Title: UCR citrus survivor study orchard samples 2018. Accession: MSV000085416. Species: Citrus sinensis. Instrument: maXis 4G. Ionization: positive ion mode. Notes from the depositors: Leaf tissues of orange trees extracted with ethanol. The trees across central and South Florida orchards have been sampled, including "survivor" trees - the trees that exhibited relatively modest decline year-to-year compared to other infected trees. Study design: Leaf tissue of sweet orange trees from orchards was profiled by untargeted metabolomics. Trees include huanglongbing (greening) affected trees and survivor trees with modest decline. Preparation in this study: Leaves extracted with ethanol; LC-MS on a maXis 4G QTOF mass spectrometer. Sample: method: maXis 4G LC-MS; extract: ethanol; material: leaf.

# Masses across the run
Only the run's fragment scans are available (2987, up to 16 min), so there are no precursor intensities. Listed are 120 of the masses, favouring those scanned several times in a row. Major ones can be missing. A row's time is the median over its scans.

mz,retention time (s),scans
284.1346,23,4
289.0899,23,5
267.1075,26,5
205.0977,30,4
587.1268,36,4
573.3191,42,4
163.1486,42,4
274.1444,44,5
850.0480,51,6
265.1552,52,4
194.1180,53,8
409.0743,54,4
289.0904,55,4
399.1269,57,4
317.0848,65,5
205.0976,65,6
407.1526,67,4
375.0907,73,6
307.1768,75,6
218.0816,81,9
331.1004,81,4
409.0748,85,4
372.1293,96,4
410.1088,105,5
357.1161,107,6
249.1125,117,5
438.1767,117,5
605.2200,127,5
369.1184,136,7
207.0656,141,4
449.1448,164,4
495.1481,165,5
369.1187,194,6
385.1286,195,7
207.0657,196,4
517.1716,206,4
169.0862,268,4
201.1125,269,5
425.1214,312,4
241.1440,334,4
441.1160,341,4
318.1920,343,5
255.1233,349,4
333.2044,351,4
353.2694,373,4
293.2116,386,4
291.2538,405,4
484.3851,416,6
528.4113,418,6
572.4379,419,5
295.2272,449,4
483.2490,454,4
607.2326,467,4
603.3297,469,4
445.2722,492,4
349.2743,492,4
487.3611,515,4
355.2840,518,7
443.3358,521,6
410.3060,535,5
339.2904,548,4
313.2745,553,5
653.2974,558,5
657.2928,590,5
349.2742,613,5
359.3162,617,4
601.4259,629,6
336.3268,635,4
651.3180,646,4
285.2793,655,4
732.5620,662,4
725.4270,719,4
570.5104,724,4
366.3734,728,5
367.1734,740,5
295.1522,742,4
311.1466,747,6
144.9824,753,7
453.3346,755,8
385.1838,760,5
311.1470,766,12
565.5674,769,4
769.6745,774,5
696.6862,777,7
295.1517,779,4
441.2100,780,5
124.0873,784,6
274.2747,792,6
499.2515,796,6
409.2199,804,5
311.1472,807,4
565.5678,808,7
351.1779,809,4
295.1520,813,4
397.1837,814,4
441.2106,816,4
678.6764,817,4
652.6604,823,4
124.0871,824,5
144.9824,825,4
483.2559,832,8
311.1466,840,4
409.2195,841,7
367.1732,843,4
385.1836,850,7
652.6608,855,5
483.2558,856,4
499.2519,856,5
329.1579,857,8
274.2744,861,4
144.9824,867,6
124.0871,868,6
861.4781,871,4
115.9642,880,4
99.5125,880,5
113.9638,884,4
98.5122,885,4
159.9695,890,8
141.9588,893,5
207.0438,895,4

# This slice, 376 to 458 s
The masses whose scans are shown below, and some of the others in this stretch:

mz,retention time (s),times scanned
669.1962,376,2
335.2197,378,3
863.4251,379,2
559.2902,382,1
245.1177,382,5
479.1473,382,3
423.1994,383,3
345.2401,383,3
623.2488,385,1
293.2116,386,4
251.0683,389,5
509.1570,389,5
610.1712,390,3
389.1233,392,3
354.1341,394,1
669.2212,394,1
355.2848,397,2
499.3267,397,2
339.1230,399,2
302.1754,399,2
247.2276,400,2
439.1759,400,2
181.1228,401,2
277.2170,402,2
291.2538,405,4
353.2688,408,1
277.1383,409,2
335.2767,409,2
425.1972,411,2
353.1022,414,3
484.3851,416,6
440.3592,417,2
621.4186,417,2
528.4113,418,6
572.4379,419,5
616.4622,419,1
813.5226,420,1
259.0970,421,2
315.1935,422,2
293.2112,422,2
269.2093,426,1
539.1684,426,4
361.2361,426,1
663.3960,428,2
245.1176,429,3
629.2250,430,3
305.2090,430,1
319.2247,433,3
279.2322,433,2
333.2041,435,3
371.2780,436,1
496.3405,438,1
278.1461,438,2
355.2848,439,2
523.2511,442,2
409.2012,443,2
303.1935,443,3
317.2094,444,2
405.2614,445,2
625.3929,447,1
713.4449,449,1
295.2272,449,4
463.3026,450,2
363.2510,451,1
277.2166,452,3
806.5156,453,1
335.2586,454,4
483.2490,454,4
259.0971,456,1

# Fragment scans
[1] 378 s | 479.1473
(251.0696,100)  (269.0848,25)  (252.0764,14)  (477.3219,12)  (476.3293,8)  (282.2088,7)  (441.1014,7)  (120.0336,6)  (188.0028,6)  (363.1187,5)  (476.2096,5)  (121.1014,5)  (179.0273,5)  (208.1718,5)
Composition C28H24NaO6+; not identified further. A better scan would help confirm this.
Fragment ions: 252.0764 C14H13NaO3+•; 251.0696 C16H11O3+; 121.1014 C9H13+

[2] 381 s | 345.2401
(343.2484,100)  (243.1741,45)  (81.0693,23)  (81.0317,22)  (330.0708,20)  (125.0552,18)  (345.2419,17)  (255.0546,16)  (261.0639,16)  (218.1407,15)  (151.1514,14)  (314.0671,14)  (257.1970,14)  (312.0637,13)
Best ion formula, uncertain: C20H34NaO3+. A better scan would help confirm this. Some main peaks are unassigned, so the spectrum may be mixed.

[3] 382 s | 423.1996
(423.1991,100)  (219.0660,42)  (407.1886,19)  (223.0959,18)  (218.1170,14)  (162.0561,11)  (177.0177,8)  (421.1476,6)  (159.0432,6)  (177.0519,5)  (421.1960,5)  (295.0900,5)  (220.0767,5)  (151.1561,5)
Best ion formula, uncertain: C20H32NaO8+.
Fragment ions: 223.0959 C12H15O4+; 219.0660 C12H11O4+; 177.0519 C8H10NaO3+; 177.0177 C9H5O4+; 159.0432 C10H7O2+

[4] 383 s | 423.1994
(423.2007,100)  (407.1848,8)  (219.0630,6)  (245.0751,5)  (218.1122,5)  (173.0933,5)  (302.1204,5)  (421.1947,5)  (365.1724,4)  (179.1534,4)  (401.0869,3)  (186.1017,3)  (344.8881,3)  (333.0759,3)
Best ion formula, uncertain: C20H32NaO8+.

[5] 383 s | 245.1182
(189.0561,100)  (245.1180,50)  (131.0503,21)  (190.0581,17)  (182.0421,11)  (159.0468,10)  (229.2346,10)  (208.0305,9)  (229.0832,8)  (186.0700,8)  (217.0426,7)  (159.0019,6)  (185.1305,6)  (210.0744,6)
Best ion formula, uncertain: C15H17O3+.

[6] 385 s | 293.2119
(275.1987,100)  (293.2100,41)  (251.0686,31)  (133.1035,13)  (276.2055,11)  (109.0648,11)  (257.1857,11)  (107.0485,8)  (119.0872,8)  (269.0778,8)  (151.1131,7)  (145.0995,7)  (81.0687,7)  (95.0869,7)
Composition C18H29O3+; not identified further. A better scan would help confirm this.

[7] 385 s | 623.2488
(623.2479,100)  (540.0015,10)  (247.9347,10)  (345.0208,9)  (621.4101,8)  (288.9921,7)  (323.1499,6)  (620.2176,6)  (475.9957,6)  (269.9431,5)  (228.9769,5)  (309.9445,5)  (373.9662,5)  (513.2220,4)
Best ion formula, uncertain: C32H40NaO11+. A better scan would help confirm this.

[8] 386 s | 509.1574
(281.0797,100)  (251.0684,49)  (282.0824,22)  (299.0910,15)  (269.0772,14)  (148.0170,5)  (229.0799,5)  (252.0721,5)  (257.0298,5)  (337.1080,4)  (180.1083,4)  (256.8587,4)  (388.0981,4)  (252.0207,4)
Composition C29H26NaO7+; not identified further. A better scan would help confirm this.

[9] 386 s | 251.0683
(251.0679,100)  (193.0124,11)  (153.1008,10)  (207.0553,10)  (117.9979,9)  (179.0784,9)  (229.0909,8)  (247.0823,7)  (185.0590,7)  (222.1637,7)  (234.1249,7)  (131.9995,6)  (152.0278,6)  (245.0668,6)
Composition C14H12NaO3+; not identified further. This ion alone may not settle the call.

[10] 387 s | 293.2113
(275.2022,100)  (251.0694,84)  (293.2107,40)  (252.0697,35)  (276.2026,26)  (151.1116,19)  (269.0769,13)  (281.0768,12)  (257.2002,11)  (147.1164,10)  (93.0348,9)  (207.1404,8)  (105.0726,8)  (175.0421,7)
C18H29O3+; most likely C18H28O3 as [M+H]+. No structure assigned.

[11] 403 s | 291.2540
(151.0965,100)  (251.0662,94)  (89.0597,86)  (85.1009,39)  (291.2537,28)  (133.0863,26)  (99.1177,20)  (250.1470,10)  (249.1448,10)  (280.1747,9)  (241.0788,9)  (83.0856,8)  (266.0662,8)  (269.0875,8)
C16H35O4+; most likely C16H34O4 as [M+H]+. No structure assigned. Likely class: Organooxygen compounds.
Ranked candidates for C16H34O4 [M+H]+: 2-[2-(2-decoxyethoxy)ethoxy]ethanol, CCCCCCCCCCOCCOCCOCCO: 0.15; not listed: 0.85
Fragment ions: 291.2537 C16H35O4+ (precursor); 151.0965 C6H15O4+ loss of C10H20; 99.1177 C7H15+ loss of C9H20O4; 85.1009 C6H13+; 83.0856 C6H11+

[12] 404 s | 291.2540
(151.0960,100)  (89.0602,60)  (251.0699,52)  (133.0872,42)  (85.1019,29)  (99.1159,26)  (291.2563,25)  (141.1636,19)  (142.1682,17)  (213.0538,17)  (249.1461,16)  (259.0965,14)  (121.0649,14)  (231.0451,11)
C16H35O4+; most likely C16H34O4 as [M+H]+. No structure assigned. Likely class: Organooxygen compounds.
Ranked candidates for C16H34O4 [M+H]+: 2-[2-(2-decoxyethoxy)ethoxy]ethanol, CCCCCCCCCCOCCOCCOCCO: 0.15; not listed: 0.85
Fragment ions: 291.2563 C16H35O4+ (precursor); 151.0960 C6H15O4+ loss of C10H20; 141.1636 C10H21+ loss of C6H14O4; 85.1019 C6H13+

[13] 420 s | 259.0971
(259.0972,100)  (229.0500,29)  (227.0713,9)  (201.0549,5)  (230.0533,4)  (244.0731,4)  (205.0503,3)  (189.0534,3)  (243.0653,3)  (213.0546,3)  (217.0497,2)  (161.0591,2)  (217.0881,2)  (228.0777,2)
C15H15O4+; most likely C15H14O4 as [M+H]+. No structure assigned. Likely class: Coumarins and derivatives.
Ranked candidates for C15H14O4 [M+H]+: Xanthoxyletin, COc1c2c(cc3oc(=O)ccc13)OC(C)(C)C=C2: 0.24; 5-Methoxyseselin, COc1cc2c(c3oc(=O)ccc13)C=CC(C)(C)O2: 0.07; not listed: 0.69
Fragment ions: 259.0972 C15H15O4+ (precursor); 244.0731 C14H12O4+•; 243.0653 C14H11O4+ loss of CH4; 229.0500 C13H9O4+ loss of C2H6; 227.0713 C14H11O3+ loss of CH4O; 217.0497 C12H9O4+ loss of C3H6; 213.0546 C13H9O3+ loss of C2H6O; 205.0503 C11H9O4+ loss of C4H6; 201.0549 C12H9O3+ loss of C3H6O; 161.0591 C10H9O2+ loss of C5H6O2

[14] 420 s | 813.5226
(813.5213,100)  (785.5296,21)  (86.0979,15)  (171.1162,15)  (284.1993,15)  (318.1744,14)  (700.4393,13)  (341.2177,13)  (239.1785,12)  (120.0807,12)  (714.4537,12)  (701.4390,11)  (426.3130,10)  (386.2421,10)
Fragments with one fitting formula: 120.0807 C8H10N+. Often a marker: 120.0807 (phenylalanine immonium); isomers are possible. No formula scored well. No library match.

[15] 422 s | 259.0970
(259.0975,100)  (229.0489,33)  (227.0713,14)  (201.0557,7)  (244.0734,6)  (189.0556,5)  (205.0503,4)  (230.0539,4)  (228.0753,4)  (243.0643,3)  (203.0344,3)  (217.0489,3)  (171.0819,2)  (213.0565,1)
C15H15O4+; most likely C15H14O4 as [M+H]+. No structure assigned. Likely class: Coumarins and derivatives.
Ranked candidates for C15H14O4 [M+H]+: Xanthoxyletin, COc1c2c(cc3oc(=O)ccc13)OC(C)(C)C=C2: 0.24; 5-Methoxyseselin, COc1cc2c(c3oc(=O)ccc13)C=CC(C)(C)O2: 0.07; not listed: 0.69
Fragment ions: 259.0975 C15H15O4+ (precursor); 244.0734 C14H12O4+•; 229.0489 C13H9O4+ loss of C2H6; 227.0713 C14H11O3+ loss of CH4O; 217.0489 C12H9O4+ loss of C3H6; 205.0503 C11H9O4+ loss of C4H6; 203.0344 C11H7O4+ loss of C4H8; 201.0557 C12H9O3+ loss of C3H6O; 189.0556 C11H9O3+ loss of C4H6O

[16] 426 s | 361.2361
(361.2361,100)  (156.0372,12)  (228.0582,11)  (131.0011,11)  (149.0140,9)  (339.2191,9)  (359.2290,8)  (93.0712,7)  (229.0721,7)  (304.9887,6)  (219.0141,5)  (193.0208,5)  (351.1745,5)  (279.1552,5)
Best ion formula, uncertain: C20H34NaO4+. A better scan would help confirm this.

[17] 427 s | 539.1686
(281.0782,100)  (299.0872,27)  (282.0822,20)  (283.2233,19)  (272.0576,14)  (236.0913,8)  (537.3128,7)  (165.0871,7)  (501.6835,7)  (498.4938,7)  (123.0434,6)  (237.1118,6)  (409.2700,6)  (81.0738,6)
Composition C30H28NaO8+; not identified further.
Fragment ions: 281.0782 C15H14NaO4+; 237.1118 C13H17O4+; 123.0434 C7H7O2+

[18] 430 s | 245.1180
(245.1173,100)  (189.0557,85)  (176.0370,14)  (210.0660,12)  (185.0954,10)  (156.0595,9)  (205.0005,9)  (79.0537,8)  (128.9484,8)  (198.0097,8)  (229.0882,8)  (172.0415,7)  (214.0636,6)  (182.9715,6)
Composition C15H17O3+; not identified further.
Fragment ions: 245.1173 C15H17O3+ (precursor); 189.0557 C11H9O3+ loss of C4H8; 185.0954 C13H13O+ loss of C2H4O2; 79.0537 C6H7+ loss of C9H10O3

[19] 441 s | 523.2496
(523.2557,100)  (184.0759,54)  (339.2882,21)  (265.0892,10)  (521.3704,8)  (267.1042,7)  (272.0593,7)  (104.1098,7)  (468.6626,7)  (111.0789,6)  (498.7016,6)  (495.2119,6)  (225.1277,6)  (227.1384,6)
No formula scored well. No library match.

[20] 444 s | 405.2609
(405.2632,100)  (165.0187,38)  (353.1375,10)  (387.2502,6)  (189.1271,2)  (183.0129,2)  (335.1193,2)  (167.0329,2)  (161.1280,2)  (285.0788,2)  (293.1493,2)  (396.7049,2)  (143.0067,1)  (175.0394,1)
Best ion formula, uncertain: C22H38NaO5+. A better scan would help confirm this.

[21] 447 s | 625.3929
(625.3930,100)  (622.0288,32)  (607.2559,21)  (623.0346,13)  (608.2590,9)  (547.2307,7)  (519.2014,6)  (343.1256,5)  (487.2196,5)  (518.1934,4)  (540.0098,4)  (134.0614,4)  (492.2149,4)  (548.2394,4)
Best ion formula, uncertain: C34H57O10+. The call may need more than this one scan.

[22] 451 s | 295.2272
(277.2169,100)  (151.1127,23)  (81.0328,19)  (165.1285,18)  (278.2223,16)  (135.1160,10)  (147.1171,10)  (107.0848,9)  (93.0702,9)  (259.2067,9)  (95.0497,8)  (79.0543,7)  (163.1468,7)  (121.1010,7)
C18H31O3+; most likely C18H30O3 as [M+H]+. No structure assigned.
Fragment ions: 277.2169 C18H29O2+ loss of H2O; 259.2067 C18H27O+ loss of 2 H2O; 165.1285 C11H17O+ loss of C7H14O2; 151.1127 C10H15O+ loss of C8H16O2; 147.1171 C11H15+ loss of C7H16O3; 121.1010 C9H13+ loss of C9H18O3; 107.0848 C8H11+ loss of C10H20O3; 95.0497 C6H7O+; 93.0702 C7H9+; 81.0328 C5H5O+; 79.0543 C6H7+

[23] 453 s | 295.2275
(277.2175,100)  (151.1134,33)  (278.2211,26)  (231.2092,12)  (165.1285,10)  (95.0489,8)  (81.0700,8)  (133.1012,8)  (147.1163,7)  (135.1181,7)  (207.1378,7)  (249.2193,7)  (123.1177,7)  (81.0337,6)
Probably FA 18:3;O, C18H30O3, as [M+H]+.
Fragment ions: 277.2175 C18H29O2+ loss of H2O; 207.1378 C13H19O2+ loss of C5H12O; 165.1285 C11H17O+ loss of C7H14O2; 147.1163 C11H15+ loss of C7H16O3; 133.1012 C10H13+ loss of C8H18O3; 123.1177 C9H15+ loss of C9H16O3; 95.0489 C6H7O+; 81.0700 C6H9+; 81.0337 C5H5O+

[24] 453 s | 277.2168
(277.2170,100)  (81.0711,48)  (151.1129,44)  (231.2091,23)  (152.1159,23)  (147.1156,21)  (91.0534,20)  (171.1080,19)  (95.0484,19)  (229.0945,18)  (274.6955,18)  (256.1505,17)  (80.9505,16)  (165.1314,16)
Best ion formula, uncertain: C18H29O2+. Some main peaks are unassigned, so the spectrum may be mixed.

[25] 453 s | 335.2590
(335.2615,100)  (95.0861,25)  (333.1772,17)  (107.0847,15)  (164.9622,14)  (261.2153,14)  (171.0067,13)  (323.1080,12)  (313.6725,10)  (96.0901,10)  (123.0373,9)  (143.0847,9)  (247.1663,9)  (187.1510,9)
Fragments with one fitting formula: 95.0861 C7H11+. No formula scored well. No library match.

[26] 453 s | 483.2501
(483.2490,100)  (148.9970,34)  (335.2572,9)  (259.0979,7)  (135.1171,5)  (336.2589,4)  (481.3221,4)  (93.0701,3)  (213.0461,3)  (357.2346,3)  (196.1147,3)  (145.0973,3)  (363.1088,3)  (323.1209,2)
C23H41NaO7P+; most likely C23H41O7P as [M+Na]+. No structure assigned. A better scan would help confirm this.
Ranked candidates for C23H41O7P [M+Na]+: CCC=CCC=CCC=CCCCCCCCC(=O)OCC(O)COP(=O)(O)OCC: 0.31; not listed: 0.69
Fragment ions: 483.2490 C23H41NaO7P+ (precursor); 148.9970 C2H7NaO4P+; 135.1171 C10H15+; 93.0701 C7H9+

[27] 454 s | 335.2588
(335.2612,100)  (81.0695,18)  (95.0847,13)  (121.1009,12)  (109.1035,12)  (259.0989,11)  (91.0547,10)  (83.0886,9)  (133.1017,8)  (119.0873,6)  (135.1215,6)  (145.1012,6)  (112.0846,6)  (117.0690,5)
Fragments with one fitting formula: 145.1012 C11H13+, 133.1017 C10H13+, 121.1009 C9H13+, 91.0547 C7H7+, 81.0695 C6H9+. Often a marker: 91.0547 (benzyl or tropylium); isomers are possible. No formula scored well. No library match.

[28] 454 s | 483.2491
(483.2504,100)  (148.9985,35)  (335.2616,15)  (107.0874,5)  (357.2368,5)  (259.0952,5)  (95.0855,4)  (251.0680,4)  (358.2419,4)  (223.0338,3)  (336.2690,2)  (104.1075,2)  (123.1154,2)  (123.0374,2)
[M+Na]+ of C23H41O7P; a weak lead is CCC=CCC=CCC=CCCCCCCCC(=O)OCC(O)COP(=O)(O)OCC or something close to it. Likely class: Glycerophospholipids. This ion alone may not settle the call.
Fragment ions: 483.2504 C23H41NaO7P+ (precursor); 223.0338 C5H13NaO6P+; 148.9985 C2H7NaO4P+; 95.0855 C7H11+

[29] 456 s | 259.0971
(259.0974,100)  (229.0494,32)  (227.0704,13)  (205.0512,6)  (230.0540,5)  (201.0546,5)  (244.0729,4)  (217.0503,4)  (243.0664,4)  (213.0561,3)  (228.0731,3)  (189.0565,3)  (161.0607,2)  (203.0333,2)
C15H15O4+; most likely C15H14O4 as [M+H]+. No structure assigned. Likely class: Coumarins and derivatives.
Ranked candidates for C15H14O4 [M+H]+: Xanthoxyletin, COc1c2c(cc3oc(=O)ccc13)OC(C)(C)C=C2: 0.24; 5-Methoxyseselin, COc1cc2c(c3oc(=O)ccc13)C=CC(C)(C)O2: 0.07; not listed: 0.69
Fragment ions: 259.0974 C15H15O4+ (precursor); 244.0729 C14H12O4+•; 243.0664 C14H11O4+ loss of CH4; 229.0494 C13H9O4+ loss of C2H6; 227.0704 C14H11O3+ loss of CH4O; 217.0503 C12H9O4+ loss of C3H6; 203.0333 C11H7O4+ loss of C4H8; 201.0546 C12H9O3+ loss of C3H6O; 161.0607 C10H9O2+ loss of C5H6O2

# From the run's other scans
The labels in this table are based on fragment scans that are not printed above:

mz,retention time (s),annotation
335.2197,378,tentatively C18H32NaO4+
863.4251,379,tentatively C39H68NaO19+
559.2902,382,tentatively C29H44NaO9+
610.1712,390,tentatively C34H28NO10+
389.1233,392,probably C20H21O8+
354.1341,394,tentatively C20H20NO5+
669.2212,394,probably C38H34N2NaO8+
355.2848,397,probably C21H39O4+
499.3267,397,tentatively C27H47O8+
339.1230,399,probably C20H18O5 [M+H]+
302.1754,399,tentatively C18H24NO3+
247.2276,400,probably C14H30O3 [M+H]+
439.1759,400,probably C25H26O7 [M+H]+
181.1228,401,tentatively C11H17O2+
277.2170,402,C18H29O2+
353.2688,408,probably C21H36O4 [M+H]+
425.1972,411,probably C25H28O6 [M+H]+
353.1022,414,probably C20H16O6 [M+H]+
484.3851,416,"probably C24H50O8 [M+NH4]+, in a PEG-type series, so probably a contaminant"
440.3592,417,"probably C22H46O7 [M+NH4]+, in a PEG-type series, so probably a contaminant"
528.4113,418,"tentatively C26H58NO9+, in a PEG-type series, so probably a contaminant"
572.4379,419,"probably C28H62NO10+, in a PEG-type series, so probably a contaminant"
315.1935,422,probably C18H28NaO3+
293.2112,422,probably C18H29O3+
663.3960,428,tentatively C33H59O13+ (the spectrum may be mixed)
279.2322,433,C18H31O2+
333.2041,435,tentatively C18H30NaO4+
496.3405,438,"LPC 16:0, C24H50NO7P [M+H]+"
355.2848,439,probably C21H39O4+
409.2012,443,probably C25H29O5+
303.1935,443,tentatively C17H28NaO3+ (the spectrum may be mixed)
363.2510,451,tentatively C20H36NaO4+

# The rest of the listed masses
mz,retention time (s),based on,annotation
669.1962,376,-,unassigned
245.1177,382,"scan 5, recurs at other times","tentatively C15H17O3+ (perhaps background, or a peak's tail)"
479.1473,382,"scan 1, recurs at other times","probably C28H24NaO6+ (perhaps background, or a peak's tail)"
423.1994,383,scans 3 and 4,tentatively C20H32NaO8+
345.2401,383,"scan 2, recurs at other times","tentatively C20H34NaO3+ (the spectrum may be mixed) (perhaps background, or a peak's tail)"
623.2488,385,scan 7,tentatively C32H40NaO11+
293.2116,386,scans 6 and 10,probably C18H28O3 [M+H]+
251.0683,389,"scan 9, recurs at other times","probably C14H12NaO3+ (perhaps background, or a peak's tail)"
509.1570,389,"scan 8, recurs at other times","probably C29H26NaO7+ (perhaps background, or a peak's tail)"
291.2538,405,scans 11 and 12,probably C16H34O4 [M+H]+
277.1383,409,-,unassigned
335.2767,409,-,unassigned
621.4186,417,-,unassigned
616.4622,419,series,"probably an ethoxylated polymer, one of a series 44.026 Da apart in neutral mass"
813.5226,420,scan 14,unassigned
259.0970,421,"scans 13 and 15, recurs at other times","probably C15H14O4 [M+H]+ (perhaps background, or a peak's tail)"
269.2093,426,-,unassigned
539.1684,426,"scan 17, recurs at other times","C30H28NaO8+ (perhaps background, or a peak's tail)"
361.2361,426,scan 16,tentatively C20H34NaO4+
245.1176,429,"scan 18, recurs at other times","C15H17O3+ (perhaps background, or a peak's tail)"
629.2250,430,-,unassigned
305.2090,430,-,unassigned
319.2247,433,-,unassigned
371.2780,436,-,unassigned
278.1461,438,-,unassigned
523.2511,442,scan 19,unassigned
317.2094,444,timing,probably [M+Na]+ of the molecule that gives 295.2272 (likely FA 18:3;O)
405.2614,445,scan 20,tentatively C22H38NaO5+
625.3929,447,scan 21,tentatively C34H57O10+
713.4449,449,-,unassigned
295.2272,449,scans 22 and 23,"likely FA 18:3;O, C18H30O3 [M+H]+"
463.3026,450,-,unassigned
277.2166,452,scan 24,tentatively C18H29O2+ (the spectrum may be mixed)
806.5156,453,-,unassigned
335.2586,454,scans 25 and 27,unassigned
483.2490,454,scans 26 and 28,"tentatively CCC=CCC=CCC=CCCCCCCCC(=O)OCC(O)COP(=O)(O)OCC or an isomer, C23H41O7P [M+Na]+"
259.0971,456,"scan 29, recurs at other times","probably C15H14O4 [M+H]+ (perhaps background, or a peak's tail)"

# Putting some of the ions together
- At 449 s, 2 masses probably come from one molecule, likely FA 18:3;O (C18H30O3): 295.2272 [M+H]+ and 317.2094 [M+Na]+.